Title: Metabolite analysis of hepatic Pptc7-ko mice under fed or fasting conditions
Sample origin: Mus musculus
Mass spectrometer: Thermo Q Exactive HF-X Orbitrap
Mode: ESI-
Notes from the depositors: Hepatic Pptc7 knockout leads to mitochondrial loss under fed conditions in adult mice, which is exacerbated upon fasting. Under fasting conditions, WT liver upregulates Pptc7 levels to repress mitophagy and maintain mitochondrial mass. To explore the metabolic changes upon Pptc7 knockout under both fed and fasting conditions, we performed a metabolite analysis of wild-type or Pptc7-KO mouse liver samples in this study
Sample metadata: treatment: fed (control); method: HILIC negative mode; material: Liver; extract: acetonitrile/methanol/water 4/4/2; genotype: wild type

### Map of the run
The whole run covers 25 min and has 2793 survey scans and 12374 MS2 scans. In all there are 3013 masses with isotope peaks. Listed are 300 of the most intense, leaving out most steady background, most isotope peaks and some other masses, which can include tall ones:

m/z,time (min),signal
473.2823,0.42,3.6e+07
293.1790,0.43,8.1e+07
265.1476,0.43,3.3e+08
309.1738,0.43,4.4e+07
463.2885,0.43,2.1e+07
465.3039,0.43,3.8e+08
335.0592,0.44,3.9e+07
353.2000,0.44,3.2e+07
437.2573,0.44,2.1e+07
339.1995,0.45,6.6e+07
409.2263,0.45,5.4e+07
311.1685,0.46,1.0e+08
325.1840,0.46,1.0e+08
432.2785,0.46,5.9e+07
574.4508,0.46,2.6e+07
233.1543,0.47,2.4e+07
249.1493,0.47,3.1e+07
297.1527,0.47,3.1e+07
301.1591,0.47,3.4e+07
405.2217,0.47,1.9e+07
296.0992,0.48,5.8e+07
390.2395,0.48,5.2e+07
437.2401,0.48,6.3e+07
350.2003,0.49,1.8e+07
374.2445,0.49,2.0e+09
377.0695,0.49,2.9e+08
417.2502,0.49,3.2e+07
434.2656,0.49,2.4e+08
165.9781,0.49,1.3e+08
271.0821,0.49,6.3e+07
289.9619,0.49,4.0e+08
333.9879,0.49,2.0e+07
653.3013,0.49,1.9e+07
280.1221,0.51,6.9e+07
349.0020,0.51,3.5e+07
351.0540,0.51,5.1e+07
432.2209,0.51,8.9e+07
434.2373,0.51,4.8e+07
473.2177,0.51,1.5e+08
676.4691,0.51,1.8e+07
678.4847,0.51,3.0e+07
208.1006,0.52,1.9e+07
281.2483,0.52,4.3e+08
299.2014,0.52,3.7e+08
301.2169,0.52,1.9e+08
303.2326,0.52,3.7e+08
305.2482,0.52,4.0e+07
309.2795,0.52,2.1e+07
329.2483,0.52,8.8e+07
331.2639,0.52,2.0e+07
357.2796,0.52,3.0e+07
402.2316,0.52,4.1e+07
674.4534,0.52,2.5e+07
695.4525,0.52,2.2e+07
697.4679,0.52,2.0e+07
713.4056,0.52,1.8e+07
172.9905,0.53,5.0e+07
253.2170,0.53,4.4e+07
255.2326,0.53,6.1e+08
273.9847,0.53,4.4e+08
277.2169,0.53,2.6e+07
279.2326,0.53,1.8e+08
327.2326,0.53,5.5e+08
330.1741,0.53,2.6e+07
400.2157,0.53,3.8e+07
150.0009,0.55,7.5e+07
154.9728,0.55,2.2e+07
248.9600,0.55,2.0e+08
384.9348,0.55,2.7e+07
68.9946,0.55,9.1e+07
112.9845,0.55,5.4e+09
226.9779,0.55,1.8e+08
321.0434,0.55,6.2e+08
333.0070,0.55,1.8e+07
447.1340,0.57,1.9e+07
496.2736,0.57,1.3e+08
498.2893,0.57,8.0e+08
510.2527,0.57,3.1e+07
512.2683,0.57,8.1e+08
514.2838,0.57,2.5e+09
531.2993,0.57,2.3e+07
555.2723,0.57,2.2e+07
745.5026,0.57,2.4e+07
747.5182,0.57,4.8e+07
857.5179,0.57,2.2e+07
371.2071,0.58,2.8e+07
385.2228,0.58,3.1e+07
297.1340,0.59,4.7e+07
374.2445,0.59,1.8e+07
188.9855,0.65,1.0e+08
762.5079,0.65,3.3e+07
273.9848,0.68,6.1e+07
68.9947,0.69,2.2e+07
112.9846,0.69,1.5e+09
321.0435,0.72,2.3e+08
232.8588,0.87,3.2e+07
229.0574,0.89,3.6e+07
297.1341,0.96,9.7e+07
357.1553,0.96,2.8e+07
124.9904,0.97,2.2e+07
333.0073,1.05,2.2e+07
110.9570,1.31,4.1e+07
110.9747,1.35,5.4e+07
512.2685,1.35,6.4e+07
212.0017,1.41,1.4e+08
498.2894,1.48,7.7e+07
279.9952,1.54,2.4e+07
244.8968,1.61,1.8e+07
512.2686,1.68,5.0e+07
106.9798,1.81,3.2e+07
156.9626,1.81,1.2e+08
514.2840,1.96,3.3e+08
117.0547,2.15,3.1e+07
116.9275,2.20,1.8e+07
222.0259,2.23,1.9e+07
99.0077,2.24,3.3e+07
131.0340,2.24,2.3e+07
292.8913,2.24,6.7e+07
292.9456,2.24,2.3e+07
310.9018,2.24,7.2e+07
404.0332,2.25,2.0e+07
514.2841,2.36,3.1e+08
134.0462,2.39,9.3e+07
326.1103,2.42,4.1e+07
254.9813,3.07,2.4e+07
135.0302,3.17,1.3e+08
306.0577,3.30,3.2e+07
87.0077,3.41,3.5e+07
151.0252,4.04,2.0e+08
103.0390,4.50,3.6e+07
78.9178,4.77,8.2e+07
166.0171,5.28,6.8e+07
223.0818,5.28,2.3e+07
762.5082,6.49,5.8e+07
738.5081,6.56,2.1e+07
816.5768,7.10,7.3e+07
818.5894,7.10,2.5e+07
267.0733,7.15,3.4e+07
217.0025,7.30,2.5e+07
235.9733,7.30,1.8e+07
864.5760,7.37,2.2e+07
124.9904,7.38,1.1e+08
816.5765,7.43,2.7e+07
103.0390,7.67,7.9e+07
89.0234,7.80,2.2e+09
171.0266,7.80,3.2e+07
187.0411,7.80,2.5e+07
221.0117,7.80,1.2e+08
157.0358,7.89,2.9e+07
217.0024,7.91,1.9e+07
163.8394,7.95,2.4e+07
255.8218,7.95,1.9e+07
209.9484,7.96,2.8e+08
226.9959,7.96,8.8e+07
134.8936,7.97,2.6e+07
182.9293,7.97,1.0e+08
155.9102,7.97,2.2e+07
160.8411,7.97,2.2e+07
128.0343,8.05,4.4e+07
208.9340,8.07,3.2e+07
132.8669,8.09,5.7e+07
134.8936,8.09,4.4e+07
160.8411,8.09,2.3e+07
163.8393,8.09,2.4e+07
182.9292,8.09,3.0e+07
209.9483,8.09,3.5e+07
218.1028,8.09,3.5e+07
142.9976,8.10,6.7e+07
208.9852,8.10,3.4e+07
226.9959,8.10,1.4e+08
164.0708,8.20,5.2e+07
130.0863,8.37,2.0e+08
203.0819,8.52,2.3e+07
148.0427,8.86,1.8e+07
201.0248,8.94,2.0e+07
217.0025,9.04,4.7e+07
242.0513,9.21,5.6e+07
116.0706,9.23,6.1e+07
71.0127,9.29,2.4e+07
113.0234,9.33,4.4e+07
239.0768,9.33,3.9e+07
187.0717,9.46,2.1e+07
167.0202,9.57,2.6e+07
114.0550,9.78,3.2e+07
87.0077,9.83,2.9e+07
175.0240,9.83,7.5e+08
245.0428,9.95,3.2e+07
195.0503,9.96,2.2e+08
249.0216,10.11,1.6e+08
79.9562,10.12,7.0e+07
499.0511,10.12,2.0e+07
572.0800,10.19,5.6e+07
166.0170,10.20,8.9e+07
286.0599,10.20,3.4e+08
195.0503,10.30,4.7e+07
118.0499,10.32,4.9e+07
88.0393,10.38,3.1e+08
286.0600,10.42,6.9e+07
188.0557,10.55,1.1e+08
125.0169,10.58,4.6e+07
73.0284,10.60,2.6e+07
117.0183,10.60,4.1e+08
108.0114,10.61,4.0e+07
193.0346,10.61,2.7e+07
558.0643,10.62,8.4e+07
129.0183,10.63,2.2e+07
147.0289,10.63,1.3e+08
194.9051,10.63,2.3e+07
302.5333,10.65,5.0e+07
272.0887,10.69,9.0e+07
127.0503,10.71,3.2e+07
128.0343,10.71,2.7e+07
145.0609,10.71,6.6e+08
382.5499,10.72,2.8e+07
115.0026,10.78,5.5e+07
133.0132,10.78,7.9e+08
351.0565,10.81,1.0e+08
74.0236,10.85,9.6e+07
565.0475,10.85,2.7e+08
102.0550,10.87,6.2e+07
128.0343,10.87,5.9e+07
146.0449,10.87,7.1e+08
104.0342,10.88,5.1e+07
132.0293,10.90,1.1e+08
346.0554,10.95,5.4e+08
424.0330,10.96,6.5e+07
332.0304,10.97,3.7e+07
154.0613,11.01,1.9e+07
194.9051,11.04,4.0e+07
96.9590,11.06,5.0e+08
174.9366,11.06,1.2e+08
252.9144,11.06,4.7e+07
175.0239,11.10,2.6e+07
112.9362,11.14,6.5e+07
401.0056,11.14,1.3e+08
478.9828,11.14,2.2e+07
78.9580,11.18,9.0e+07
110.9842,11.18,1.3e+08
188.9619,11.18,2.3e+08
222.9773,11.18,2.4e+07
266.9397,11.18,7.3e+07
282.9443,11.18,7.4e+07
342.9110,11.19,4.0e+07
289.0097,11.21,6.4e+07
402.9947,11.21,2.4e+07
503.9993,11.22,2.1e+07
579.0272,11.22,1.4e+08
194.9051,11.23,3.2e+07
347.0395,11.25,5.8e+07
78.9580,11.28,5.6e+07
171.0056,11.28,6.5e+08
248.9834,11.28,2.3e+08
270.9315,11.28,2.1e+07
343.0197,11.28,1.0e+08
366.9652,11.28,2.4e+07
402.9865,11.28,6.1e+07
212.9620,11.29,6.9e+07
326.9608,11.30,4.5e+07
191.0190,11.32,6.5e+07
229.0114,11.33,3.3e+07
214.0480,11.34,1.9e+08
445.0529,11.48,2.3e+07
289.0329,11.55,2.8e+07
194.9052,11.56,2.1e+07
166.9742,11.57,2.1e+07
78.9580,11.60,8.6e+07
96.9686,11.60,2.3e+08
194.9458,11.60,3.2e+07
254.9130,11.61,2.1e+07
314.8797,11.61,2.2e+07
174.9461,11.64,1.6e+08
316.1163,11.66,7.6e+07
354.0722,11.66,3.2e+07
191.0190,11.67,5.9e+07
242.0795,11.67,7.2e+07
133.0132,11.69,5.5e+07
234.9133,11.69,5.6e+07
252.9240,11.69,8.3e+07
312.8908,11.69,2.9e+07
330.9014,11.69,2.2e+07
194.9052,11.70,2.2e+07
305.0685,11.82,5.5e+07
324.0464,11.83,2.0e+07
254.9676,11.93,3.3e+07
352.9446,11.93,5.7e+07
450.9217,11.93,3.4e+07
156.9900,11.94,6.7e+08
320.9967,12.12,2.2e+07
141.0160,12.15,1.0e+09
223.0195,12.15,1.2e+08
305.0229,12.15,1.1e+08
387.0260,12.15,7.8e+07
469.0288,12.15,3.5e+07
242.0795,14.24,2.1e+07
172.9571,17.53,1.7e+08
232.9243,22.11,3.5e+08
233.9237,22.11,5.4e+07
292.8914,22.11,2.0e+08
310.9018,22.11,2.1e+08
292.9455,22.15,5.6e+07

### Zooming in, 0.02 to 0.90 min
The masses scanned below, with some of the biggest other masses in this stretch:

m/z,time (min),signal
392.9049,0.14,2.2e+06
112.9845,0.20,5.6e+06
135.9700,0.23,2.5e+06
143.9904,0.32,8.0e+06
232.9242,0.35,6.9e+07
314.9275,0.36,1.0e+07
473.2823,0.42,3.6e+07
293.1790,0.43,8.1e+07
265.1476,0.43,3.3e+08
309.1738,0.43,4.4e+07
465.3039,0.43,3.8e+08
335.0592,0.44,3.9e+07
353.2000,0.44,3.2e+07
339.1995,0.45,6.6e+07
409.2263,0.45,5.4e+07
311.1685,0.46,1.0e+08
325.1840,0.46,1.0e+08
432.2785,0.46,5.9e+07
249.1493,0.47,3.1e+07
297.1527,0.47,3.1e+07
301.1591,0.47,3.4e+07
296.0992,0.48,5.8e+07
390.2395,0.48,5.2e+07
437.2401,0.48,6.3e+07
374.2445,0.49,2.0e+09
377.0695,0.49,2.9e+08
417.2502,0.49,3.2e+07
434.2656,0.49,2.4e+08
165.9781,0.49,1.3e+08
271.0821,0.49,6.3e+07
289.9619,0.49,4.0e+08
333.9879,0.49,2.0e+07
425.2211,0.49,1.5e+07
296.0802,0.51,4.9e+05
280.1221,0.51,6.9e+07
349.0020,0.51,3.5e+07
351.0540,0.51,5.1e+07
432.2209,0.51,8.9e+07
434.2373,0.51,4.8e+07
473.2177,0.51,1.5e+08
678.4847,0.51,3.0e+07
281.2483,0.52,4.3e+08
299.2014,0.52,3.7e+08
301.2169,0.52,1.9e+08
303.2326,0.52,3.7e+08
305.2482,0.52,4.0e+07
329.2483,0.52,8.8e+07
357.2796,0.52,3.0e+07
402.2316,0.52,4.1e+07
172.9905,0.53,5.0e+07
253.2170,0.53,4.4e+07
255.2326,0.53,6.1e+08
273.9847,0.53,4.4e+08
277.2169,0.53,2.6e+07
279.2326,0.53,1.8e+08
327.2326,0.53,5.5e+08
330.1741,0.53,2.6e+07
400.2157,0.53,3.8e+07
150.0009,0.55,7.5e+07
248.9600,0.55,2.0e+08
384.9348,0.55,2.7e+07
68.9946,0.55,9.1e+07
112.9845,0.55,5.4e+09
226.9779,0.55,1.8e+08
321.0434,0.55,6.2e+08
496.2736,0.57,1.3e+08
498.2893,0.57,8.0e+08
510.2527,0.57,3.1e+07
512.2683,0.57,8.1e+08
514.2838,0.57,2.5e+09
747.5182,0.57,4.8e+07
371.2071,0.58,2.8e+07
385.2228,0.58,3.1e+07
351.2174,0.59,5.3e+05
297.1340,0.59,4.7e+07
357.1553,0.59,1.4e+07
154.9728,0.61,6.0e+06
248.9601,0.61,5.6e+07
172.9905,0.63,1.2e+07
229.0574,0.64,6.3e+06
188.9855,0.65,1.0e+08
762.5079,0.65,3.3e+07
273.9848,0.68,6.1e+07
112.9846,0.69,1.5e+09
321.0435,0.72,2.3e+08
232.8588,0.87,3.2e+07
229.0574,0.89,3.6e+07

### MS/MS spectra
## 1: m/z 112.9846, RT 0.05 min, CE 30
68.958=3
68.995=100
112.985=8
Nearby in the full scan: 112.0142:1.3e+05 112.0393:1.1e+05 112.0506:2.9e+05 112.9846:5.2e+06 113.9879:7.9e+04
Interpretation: Ion formula probably C2F3O2-. This spectrum alone may not be enough to confirm it. Confidence 0.70.
Candidates for C2HF3O2 [M-H]-, with the chance of each:
- Trifluoroacetic acid, O=C(O)C(F)(F)F: 50%
- none of these: 50%
Peak assignments:
- 112.985 = C2F3O2- precursor
- 68.995 = CF3- (loss of CO2)

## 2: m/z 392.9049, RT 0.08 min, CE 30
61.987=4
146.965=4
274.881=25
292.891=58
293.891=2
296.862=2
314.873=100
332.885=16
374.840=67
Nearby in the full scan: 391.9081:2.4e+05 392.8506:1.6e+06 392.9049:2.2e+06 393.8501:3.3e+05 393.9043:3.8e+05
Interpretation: Likely inorganic or metal-containing ion. Confidence 0.80.

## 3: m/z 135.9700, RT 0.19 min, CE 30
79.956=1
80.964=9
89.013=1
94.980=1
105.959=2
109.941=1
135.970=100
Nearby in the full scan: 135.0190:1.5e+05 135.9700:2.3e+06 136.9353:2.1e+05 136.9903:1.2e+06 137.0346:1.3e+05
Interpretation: Ion C2H2NO4S-, likely [M-H]- of C2H3NO4S; structure open. Confidence 0.99.
Candidates for C2H3NO4S [M-H]-, with the chance of each:
- isocyanatomethanesulfonic acid, O=C=NCS(=O)(=O)O: 19%
- O=C1COS(=O)(=O)N1 (in silico): 5%
- none of these: 76%
Peak assignments:
- 135.970 = C2H2NO4S- precursor
- 105.959 = CNO3S- (loss of CH2O)
- 80.964 = HO3S- (loss of C2HNO)

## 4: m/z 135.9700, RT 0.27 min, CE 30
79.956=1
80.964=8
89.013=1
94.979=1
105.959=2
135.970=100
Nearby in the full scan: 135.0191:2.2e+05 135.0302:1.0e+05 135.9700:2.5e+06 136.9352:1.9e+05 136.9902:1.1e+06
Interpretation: Ion C2H2NO4S-, likely [M-H]- of C2H3NO4S; structure open. Confidence 0.99.
Candidates for C2H3NO4S [M-H]-, with the chance of each:
- isocyanatomethanesulfonic acid, O=C=NCS(=O)(=O)O: 19%
- O=C1COS(=O)(=O)N1 (in silico): 5%
- none of these: 76%
Peak assignments:
- 135.970 = C2H2NO4S- precursor
- 105.959 = CNO3S- (loss of CH2O)
- 80.964 = HO3S- (loss of C2HNO)

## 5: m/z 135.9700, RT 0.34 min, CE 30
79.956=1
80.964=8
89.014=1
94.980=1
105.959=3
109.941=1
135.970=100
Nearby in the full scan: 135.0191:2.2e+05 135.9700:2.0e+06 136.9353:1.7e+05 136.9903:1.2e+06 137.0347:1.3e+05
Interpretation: Ion C2H2NO4S-, likely [M-H]- of C2H3NO4S; structure open. Confidence 0.99.
Candidates for C2H3NO4S [M-H]-, with the chance of each:
- isocyanatomethanesulfonic acid, O=C=NCS(=O)(=O)O: 19%
- O=C1COS(=O)(=O)N1 (in silico): 5%
- none of these: 76%
Peak assignments:
- 135.970 = C2H2NO4S- precursor
- 105.959 = CNO3S- (loss of CH2O)
- 80.964 = HO3S- (loss of C2HNO)

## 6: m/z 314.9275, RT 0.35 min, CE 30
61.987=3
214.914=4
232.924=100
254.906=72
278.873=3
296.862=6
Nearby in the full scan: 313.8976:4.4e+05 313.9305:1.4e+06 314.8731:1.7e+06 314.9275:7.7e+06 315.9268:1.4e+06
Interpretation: Likely inorganic or metal-containing ion. Confidence 0.80.

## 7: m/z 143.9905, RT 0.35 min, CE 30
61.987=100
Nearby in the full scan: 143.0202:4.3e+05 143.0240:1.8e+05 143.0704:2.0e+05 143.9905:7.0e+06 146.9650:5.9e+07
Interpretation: Likely salt cluster ion: C2H3NO5Na-. This scan alone may not settle the call. Confidence 0.94.

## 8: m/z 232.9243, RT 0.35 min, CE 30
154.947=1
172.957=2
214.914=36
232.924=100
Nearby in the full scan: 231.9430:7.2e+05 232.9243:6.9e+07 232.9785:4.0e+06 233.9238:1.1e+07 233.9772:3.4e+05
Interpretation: Likely inorganic or metal-containing ion. Confidence 0.80.

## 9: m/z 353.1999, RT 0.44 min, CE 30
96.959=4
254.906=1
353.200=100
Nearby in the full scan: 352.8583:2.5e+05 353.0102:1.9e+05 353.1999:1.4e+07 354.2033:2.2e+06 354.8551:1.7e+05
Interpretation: Ion formula C16H33O6S-; adduct and structure open. Confidence 0.97. Class: Organic sulfuric acids and derivatives. Another ion of the same compound would help confirm this.
Peak assignments:
- 353.200 = C16H33O6S- precursor
- 96.959 = HO4S-

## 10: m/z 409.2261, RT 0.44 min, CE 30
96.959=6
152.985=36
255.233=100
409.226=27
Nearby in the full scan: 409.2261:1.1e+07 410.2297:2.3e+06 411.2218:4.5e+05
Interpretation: Ion formula C19H37O7S-; adduct and structure open. Confidence 0.99. Class: Glycerolipids.
Peak assignments:
- 409.226 = C19H37O7S- precursor
- 255.233 = C16H31O2-
- 152.985 = C3H5O5S-
- 96.959 = HO4S-

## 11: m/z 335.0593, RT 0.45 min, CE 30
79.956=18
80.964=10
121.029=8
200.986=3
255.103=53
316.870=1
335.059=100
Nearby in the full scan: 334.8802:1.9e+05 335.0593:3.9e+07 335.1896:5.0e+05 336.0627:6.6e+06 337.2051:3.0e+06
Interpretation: Ion C16H15O6S-, likely [M-H]- of C16H16O6S; structure open.

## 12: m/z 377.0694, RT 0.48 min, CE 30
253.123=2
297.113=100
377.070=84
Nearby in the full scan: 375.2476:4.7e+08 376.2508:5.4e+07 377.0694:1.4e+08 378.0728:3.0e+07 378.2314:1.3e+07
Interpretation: Ion C18H17O7S-, likely [M-H]- of C18H18O7S; structure open. Confidence 0.96.
Peak assignments:
- 377.070 = C18H17O7S- precursor
- 297.113 = C18H17O4- (loss of SO3)

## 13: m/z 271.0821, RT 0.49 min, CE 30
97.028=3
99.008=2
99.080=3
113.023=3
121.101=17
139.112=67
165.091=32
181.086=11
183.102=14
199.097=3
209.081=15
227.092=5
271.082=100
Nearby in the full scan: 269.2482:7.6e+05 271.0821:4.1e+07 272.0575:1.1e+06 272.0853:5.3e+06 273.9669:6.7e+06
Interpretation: Ion C12H15O7-, likely [M-H]- of C12H16O7; structure open. Confidence 0.98.
Peak assignments:
- 271.082 = C12H15O7- precursor
- 227.092 = C11H15O5- (loss of CO2)
- 209.081 = C11H13O4- (loss of CH2O3)
- 199.097 = C10H15O4- (loss of C2O3)
- 183.102 = C10H15O3- (loss of C2O4)
- 181.086 = C10H13O3- (loss of C2H2O4)
- 165.091 = C10H13O2-
- 139.112 = C9H15O-
- 121.101 = C9H13-
- 113.023 = C5H5O3-
- 99.080 = C6H11O-
- 97.028 = C5H5O2-

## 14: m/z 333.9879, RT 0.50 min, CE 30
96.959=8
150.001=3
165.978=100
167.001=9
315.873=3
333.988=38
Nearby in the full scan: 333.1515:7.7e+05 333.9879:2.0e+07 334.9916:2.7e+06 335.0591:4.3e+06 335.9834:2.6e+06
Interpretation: Ion C11H12NO5S3-, likely [M-H]- of C11H13NO5S3; structure open. Confidence 0.97. Class: Benzothiazoles.
Candidates for C11H13NO5S3 [M-H]-, with the chance of each:
- O=S(=O)(O)OCCOCCSc1nc2ccccc2s1 (in silico): 11%
- none of these: 89%
Peak assignments:
- 333.988 = C11H12NO5S3- precursor
- 167.001 = C4H7O5S-
- 165.978 = C7H4NS2-
- 96.959 = HO4S-

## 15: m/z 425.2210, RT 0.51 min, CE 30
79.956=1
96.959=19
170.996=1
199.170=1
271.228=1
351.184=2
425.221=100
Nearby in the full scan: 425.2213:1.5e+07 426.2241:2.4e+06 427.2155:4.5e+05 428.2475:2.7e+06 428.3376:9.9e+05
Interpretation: Ion C19H37O8S-, likely [M-H]- of C19H38O8S; structure open. Confidence 0.99. Class: Glycerolipids.
Peak assignments:
- 425.221 = C19H37O8S- precursor
- 351.184 = C16H31O6S- (loss of C3H6O2)
- 199.170 = C12H23O2-
- 170.996 = C3H7O6S-
- 96.959 = HO4S-

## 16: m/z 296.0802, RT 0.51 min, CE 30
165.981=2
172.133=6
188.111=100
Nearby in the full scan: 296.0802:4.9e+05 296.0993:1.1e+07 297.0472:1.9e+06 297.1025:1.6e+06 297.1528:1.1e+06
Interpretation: Candidate ion formulas, none certain: C10H18NO7S- 0.70. The spectrum may be mixed.

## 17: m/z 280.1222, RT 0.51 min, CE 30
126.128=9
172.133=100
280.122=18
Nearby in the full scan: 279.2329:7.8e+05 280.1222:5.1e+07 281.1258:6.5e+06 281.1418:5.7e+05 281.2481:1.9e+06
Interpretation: Ion formula C11H22NO5S-; adduct and structure open. Confidence 0.93. Class: Fatty Acyls.
Peak assignments:
- 280.122 = C11H22NO5S- precursor
- 172.133 = C9H18NO2-
- 126.128 = C8H16N-

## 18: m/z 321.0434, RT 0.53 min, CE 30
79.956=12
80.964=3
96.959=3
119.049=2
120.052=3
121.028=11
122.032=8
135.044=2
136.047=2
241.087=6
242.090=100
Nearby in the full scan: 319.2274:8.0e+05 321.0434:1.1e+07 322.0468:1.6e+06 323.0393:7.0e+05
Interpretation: Ion C15H13O6S-, likely [M-H]- of C15H14O6S; structure open. Much of the strong signal is not assigned to this ion.

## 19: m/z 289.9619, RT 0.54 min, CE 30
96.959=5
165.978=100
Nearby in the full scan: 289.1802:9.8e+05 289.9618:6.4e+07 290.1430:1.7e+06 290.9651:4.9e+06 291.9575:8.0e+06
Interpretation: Ion C9H8NO4S3-, likely [M-H]- of C9H9NO4S3; structure open. Confidence 0.87. Class: Benzothiazoles.
Candidates for C9H9NO4S3 [M-H]-, with the chance of each:
- O=S(=O)(O)OCCSc1nc2ccccc2s1 (in silico): 21%
- none of these: 79%
Peak assignments:
- 165.978 = C7H4NS2-
- 96.959 = HO4S-

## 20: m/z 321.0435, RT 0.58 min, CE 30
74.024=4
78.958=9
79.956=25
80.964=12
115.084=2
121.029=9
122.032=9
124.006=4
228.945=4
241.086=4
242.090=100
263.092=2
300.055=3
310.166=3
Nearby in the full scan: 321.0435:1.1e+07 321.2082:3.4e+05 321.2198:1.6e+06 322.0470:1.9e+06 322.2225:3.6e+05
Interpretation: Ion C15H13O6S-, likely [M-H]- of C15H14O6S; structure open. Much of the strong signal is not assigned to this ion.

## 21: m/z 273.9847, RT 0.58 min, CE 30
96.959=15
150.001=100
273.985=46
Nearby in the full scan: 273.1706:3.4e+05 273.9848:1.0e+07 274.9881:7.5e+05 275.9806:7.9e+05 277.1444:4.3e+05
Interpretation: Ion formula probably C9H8NO5S2-. Confidence 0.55.
Candidates for C9H9NO5S2 [M-H]-, with the chance of each:
- COC(=O)C1=C(O)c2sccc2S(=O)(=O)N1C: 20%
- none of these: 80%
Peak assignments:
- 273.985 = C9H8NO5S2- precursor
- 150.001 = C7H4NOS-
- 96.959 = HO4S-

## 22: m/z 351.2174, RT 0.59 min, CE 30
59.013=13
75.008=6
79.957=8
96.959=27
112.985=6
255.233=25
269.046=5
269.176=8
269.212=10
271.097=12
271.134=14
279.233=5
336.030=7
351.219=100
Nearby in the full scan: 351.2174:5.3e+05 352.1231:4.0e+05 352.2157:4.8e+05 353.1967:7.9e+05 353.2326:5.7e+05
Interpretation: No confident match or formula.

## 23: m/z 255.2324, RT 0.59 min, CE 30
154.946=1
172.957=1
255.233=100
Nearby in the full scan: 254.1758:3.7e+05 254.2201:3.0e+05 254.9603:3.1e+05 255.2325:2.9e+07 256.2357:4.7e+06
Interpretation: Ion formula probably C16H31O2-. May be an in-source fragment.

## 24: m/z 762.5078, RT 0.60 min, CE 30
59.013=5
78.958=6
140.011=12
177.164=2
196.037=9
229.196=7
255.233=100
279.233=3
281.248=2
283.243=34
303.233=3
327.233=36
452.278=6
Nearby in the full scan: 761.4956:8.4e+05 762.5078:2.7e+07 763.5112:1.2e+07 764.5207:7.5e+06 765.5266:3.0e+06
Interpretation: phosphatidylethanolamine; PE 16:0_22:6; C43H74NO8P; [M-H]-.
Peak assignments:
- 327.233 = C22H31O2-
- 283.243 = C21H31-
- 255.233 = C16H31O2-
- 229.196 = C17H25-
- 196.037 = C5H11NO5P-
- 140.011 = C2H7NO4P-
- 78.958 = O3P-
- 59.013 = C2H3O2-

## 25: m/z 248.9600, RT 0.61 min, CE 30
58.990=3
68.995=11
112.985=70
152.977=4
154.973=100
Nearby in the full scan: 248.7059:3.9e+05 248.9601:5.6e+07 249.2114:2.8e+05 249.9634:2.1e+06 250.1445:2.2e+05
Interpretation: Likely inorganic or metal-containing ion. Confidence 0.80.

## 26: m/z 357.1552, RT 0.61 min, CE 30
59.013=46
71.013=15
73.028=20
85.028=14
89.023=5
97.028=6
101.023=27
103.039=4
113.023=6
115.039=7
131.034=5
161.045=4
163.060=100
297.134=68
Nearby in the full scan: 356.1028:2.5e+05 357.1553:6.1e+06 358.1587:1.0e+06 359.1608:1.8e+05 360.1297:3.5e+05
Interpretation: Ion formula C17H25O8-; adduct and structure open. Confidence 1.00.
Peak assignments:
- 297.134 = C15H21O6- (loss of C2H4O2)
- 163.060 = C6H11O5-
- 131.034 = C5H7O4-
- 115.039 = C5H7O3-
- 113.023 = C5H5O3-
- 101.023 = C4H5O3-
- 97.028 = C5H5O2-
- 89.023 = C3H5O3-
- 85.028 = C4H5O2-
- 73.028 = C3H5O2-
- 71.013 = C3H3O2-
- 59.013 = C2H3O2-

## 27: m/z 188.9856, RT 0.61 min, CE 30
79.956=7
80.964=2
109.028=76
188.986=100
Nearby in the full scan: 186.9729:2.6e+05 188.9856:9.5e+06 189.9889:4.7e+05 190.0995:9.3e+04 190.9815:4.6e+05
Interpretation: Ion C6H5O5S-, likely [M-H]- of C6H6O5S; structure open. Confidence 1.00.
Candidates for C6H6O5S [M-H]-, with the chance of each:
- Pyrocatechol sulfate, O=S(=O)(O)Oc1ccccc1O: 33%
- Quinol sulfate, O=S(=O)(O)Oc1ccc(O)cc1: 5%
- none of these: 62%
Peak assignments:
- 188.986 = C6H5O5S- precursor
- 109.028 = C6H5O2- (loss of SO3)

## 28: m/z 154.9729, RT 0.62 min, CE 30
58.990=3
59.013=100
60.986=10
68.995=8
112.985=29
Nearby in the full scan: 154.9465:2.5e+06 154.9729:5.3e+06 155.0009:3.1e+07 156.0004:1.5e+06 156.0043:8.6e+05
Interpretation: Likely salt cluster ion: C2H5O4NaK-. Confidence 0.97. The spectrum may be mixed.

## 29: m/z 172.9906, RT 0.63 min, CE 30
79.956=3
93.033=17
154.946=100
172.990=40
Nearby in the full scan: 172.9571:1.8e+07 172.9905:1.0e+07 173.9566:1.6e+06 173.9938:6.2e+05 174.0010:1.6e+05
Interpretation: Ion formula C6H5O4S-; adduct and structure open. Much of the strong signal is not assigned to this ion. The spectrum may be mixed.

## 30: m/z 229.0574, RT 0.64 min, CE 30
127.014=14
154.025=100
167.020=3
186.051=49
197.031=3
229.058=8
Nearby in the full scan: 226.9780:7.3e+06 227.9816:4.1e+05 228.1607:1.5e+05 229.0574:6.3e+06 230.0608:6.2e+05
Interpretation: Ion C7H9N4O5-, likely [M-H]- of C7H10N4O5; structure open. Confidence 0.98.
Candidates for C7H10N4O5 [M-H]-, with the chance of each:
- 4,5-dimethoxy-7,9-dihydro-3H-purine-2,6,8-trione, COC12NC(=O)NC(=O)C1(OC)NC(=O)N2: 36%
- (5-methoxy-1-methyl-2,4,6-trioxo-1,3-diazinan-5-yl)urea, COC1(NC(N)=O)C(=O)NC(=O)N(C)C1=O: 4%
- 1-(5-methoxy-2,4,6-trioxo-1,3-diazinan-5-yl)-3-methylurea, CNC(=O)NC1(OC)C(=O)NC(=O)NC1=O: 3%
- none of these: 57%
Peak assignments:
- 229.058 = C7H9N4O5- precursor
- 186.051 = C6H8N3O4- (loss of HNCO)
- 154.025 = C5H4N3O3- (loss of C2H5NO2)
- 127.014 = C4H3N2O3-

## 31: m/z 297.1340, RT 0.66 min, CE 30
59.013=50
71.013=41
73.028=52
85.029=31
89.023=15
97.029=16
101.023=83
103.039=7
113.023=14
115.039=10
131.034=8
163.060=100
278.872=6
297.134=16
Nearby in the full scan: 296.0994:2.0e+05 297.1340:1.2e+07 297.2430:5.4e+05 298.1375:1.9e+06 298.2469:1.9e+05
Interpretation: Ion C15H21O6-, likely [M-H]- of C15H22O6; structure open. Confidence 0.99.
Peak assignments:
- 297.134 = C15H21O6- precursor
- 163.060 = C6H11O5-
- 131.034 = C5H7O4-
- 115.039 = C5H7O3-
- 113.023 = C5H5O3-
- 103.039 = C4H7O3-
- 101.023 = C4H5O3-
- 97.029 = C5H5O2-
- 89.023 = C3H5O3-
- 85.029 = C4H5O2-
- 73.028 = C3H5O2-
- 71.013 = C3H3O2-
- 59.013 = C2H3O2-

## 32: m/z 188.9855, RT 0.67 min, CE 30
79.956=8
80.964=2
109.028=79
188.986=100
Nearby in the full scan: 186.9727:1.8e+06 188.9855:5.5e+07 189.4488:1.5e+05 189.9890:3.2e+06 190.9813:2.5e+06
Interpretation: Ion C6H5O5S-, likely [M-H]- of C6H6O5S; structure open. Confidence 1.00.
Candidates for C6H6O5S [M-H]-, with the chance of each:
- Pyrocatechol sulfate, O=S(=O)(O)Oc1ccccc1O: 33%
- Quinol sulfate, O=S(=O)(O)Oc1ccc(O)cc1: 5%
- none of these: 62%
Peak assignments:
- 188.986 = C6H5O5S- precursor
- 109.028 = C6H5O2- (loss of SO3)

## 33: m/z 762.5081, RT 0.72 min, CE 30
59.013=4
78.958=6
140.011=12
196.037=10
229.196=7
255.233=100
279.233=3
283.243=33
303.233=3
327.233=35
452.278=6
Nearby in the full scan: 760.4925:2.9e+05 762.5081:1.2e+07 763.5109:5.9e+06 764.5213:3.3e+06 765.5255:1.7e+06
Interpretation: The fragments point to phosphatidylethanolamine: PE 16:0_22:6, C43H74NO8P, [M-H]-.
Peak assignments:
- 452.278 = C28H38NO4-
- 327.233 = C22H31O2-
- 283.243 = C21H31-
- 255.233 = C16H31O2-
- 229.196 = C17H25-
- 196.037 = C5H11NO5P-
- 140.011 = C2H7NO4P-
- 78.958 = O3P-
- 59.013 = C2H3O2-

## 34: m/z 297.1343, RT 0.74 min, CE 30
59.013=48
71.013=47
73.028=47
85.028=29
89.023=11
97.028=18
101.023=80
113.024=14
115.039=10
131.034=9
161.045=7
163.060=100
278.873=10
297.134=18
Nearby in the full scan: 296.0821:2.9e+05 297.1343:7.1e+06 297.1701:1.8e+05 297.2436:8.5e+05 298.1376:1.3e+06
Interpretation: Ion C15H21O6-, likely [M-H]- of C15H22O6; structure open. Confidence 0.99.
Peak assignments:
- 297.134 = C15H21O6- precursor
- 163.060 = C6H11O5-
- 161.045 = C6H9O5-
- 131.034 = C5H7O4-
- 115.039 = C5H7O3-
- 113.024 = C5H5O3-
- 101.023 = C4H5O3-
- 97.028 = C5H5O2-
- 89.023 = C3H5O3-
- 85.028 = C4H5O2-
- 73.028 = C3H5O2-
- 71.013 = C3H3O2-
- 59.013 = C2H3O2-

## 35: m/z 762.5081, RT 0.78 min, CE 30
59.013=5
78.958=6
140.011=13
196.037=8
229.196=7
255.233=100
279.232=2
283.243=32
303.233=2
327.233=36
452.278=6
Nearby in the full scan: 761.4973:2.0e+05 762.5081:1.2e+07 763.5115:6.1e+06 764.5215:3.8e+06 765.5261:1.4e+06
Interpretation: Level 3: PE 16:0_22:6 | C43H74NO8P | [M-H]-.
Peak assignments:
- 327.233 = C22H31O2-
- 283.243 = C21H31-
- 255.233 = C16H31O2-
- 229.196 = C17H25-
- 196.037 = C5H11NO5P-
- 140.011 = C2H7NO4P-
- 78.958 = O3P-
- 59.013 = C2H3O2-

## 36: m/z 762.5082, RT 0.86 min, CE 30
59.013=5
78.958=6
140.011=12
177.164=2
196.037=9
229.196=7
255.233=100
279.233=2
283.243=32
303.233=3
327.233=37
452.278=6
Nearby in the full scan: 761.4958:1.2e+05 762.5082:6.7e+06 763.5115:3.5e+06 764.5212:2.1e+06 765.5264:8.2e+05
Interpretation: Level 3: PE 16:0_22:6 | C43H74NO8P | [M-H]-.
Peak assignments:
- 452.278 = C28H38NO4-
- 283.243 = C21H31-
- 255.233 = C16H31O2-
- 229.196 = C17H25-
- 196.037 = C5H11NO5P-
- 140.011 = C2H7NO4P-
- 78.958 = O3P-
- 59.013 = C2H3O2-

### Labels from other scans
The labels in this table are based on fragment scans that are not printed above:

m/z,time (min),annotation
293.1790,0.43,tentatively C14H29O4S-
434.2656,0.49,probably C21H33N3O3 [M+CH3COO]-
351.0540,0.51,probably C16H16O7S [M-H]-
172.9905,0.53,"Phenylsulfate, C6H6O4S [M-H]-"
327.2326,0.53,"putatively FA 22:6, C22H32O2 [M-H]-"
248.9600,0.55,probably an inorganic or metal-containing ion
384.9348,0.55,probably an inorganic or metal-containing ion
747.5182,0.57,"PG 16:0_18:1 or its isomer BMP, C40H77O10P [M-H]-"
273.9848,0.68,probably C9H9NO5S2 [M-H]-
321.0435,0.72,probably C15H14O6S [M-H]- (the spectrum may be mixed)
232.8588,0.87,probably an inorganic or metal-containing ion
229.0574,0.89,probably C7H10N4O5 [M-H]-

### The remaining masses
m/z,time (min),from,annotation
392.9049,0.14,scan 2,probably an inorganic or metal-containing ion
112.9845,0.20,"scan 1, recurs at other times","tentatively C2F3O2- (perhaps background, or a peak's tail)"
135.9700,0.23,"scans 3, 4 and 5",probably C2H3NO4S [M-H]-
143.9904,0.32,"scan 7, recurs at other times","probably a salt cluster ion (perhaps background, or a peak's tail)"
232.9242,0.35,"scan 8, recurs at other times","probably an inorganic or metal-containing ion (perhaps background, or a peak's tail)"
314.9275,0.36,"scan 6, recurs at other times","probably an inorganic or metal-containing ion (perhaps background, or a peak's tail)"
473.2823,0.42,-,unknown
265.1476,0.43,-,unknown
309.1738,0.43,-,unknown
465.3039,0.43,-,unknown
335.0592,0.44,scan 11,probably C16H16O6S [M-H]-
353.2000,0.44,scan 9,probably C16H33O6S-
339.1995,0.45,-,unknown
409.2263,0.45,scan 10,C19H37O7S-
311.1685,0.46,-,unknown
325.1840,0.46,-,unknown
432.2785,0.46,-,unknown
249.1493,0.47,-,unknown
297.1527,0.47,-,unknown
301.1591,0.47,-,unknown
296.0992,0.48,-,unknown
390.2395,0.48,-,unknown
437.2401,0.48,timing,probably [M+NO3]- of the molecule that gives 434.2656 (C21H33N3O3)
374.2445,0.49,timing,probably [M-H]- of the molecule that gives 434.2656 (C21H33N3O3)
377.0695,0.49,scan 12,probably C18H18O7S [M-H]-
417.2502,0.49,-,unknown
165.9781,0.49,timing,probably an in-source fragment of the molecule that gives 289.9619 (C9H9NO4S3)
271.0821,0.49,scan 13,probably C12H16O7 [M-H]-
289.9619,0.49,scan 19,probably C9H9NO4S3 [M-H]-
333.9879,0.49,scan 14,probably C11H13NO5S3 [M-H]-
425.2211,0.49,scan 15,probably C19H38O8S [M-H]-
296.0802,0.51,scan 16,unknown
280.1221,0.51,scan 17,C11H22NO5S-
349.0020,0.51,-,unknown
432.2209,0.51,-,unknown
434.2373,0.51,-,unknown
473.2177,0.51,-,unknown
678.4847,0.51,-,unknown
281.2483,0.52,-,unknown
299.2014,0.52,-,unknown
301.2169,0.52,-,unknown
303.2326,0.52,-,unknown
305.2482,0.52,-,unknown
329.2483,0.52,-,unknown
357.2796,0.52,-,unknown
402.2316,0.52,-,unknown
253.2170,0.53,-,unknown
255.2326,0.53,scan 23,tentatively C16H31O2-
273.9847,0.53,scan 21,tentatively C9H8NO5S2-
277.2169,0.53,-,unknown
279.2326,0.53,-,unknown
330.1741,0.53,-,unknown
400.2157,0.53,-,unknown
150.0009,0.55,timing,probably an in-source fragment of the molecule that gives 273.9847 (tentatively C9H8NO5S2-)
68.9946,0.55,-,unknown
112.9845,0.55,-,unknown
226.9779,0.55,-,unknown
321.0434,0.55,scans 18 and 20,probably C15H14O6S [M-H]- (the spectrum may be mixed)
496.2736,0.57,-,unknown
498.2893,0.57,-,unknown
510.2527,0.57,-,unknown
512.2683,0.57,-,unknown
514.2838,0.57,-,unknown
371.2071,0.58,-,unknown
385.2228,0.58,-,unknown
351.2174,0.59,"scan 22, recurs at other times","unknown (perhaps background, or a peak's tail)"
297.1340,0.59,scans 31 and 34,probably C15H22O6 [M-H]-
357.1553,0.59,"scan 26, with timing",probably [M+CH3COO]- of the molecule that gives 297.1340 (C15H22O6)
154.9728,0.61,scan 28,probably a salt cluster ion
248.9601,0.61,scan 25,probably an inorganic or metal-containing ion
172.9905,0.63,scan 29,probably C6H5O4S- (the spectrum may be mixed)
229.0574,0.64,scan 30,probably C7H10N4O5 [M-H]-
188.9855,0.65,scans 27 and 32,probably C6H6O5S [M-H]-
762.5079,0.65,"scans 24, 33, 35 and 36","PE 16:0_22:6, C43H74NO8P [M-H]-"
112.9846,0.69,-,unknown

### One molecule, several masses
- At 0.49 min, 3 masses probably come from one molecule, C21H33N3O3: 434.2656 [M+CH3COO]-, 374.2445 [M-H]- and 437.2401 [M+NO3]-.
- At 0.49 min, 2 masses probably come from one molecule, C9H9NO4S3: 289.9619 [M-H]- and 165.9781 fragment.
- At 0.59 min, 2 masses probably come from one molecule, C15H22O6: 297.1340 [M-H]- and 357.1553 [M+CH3COO]-.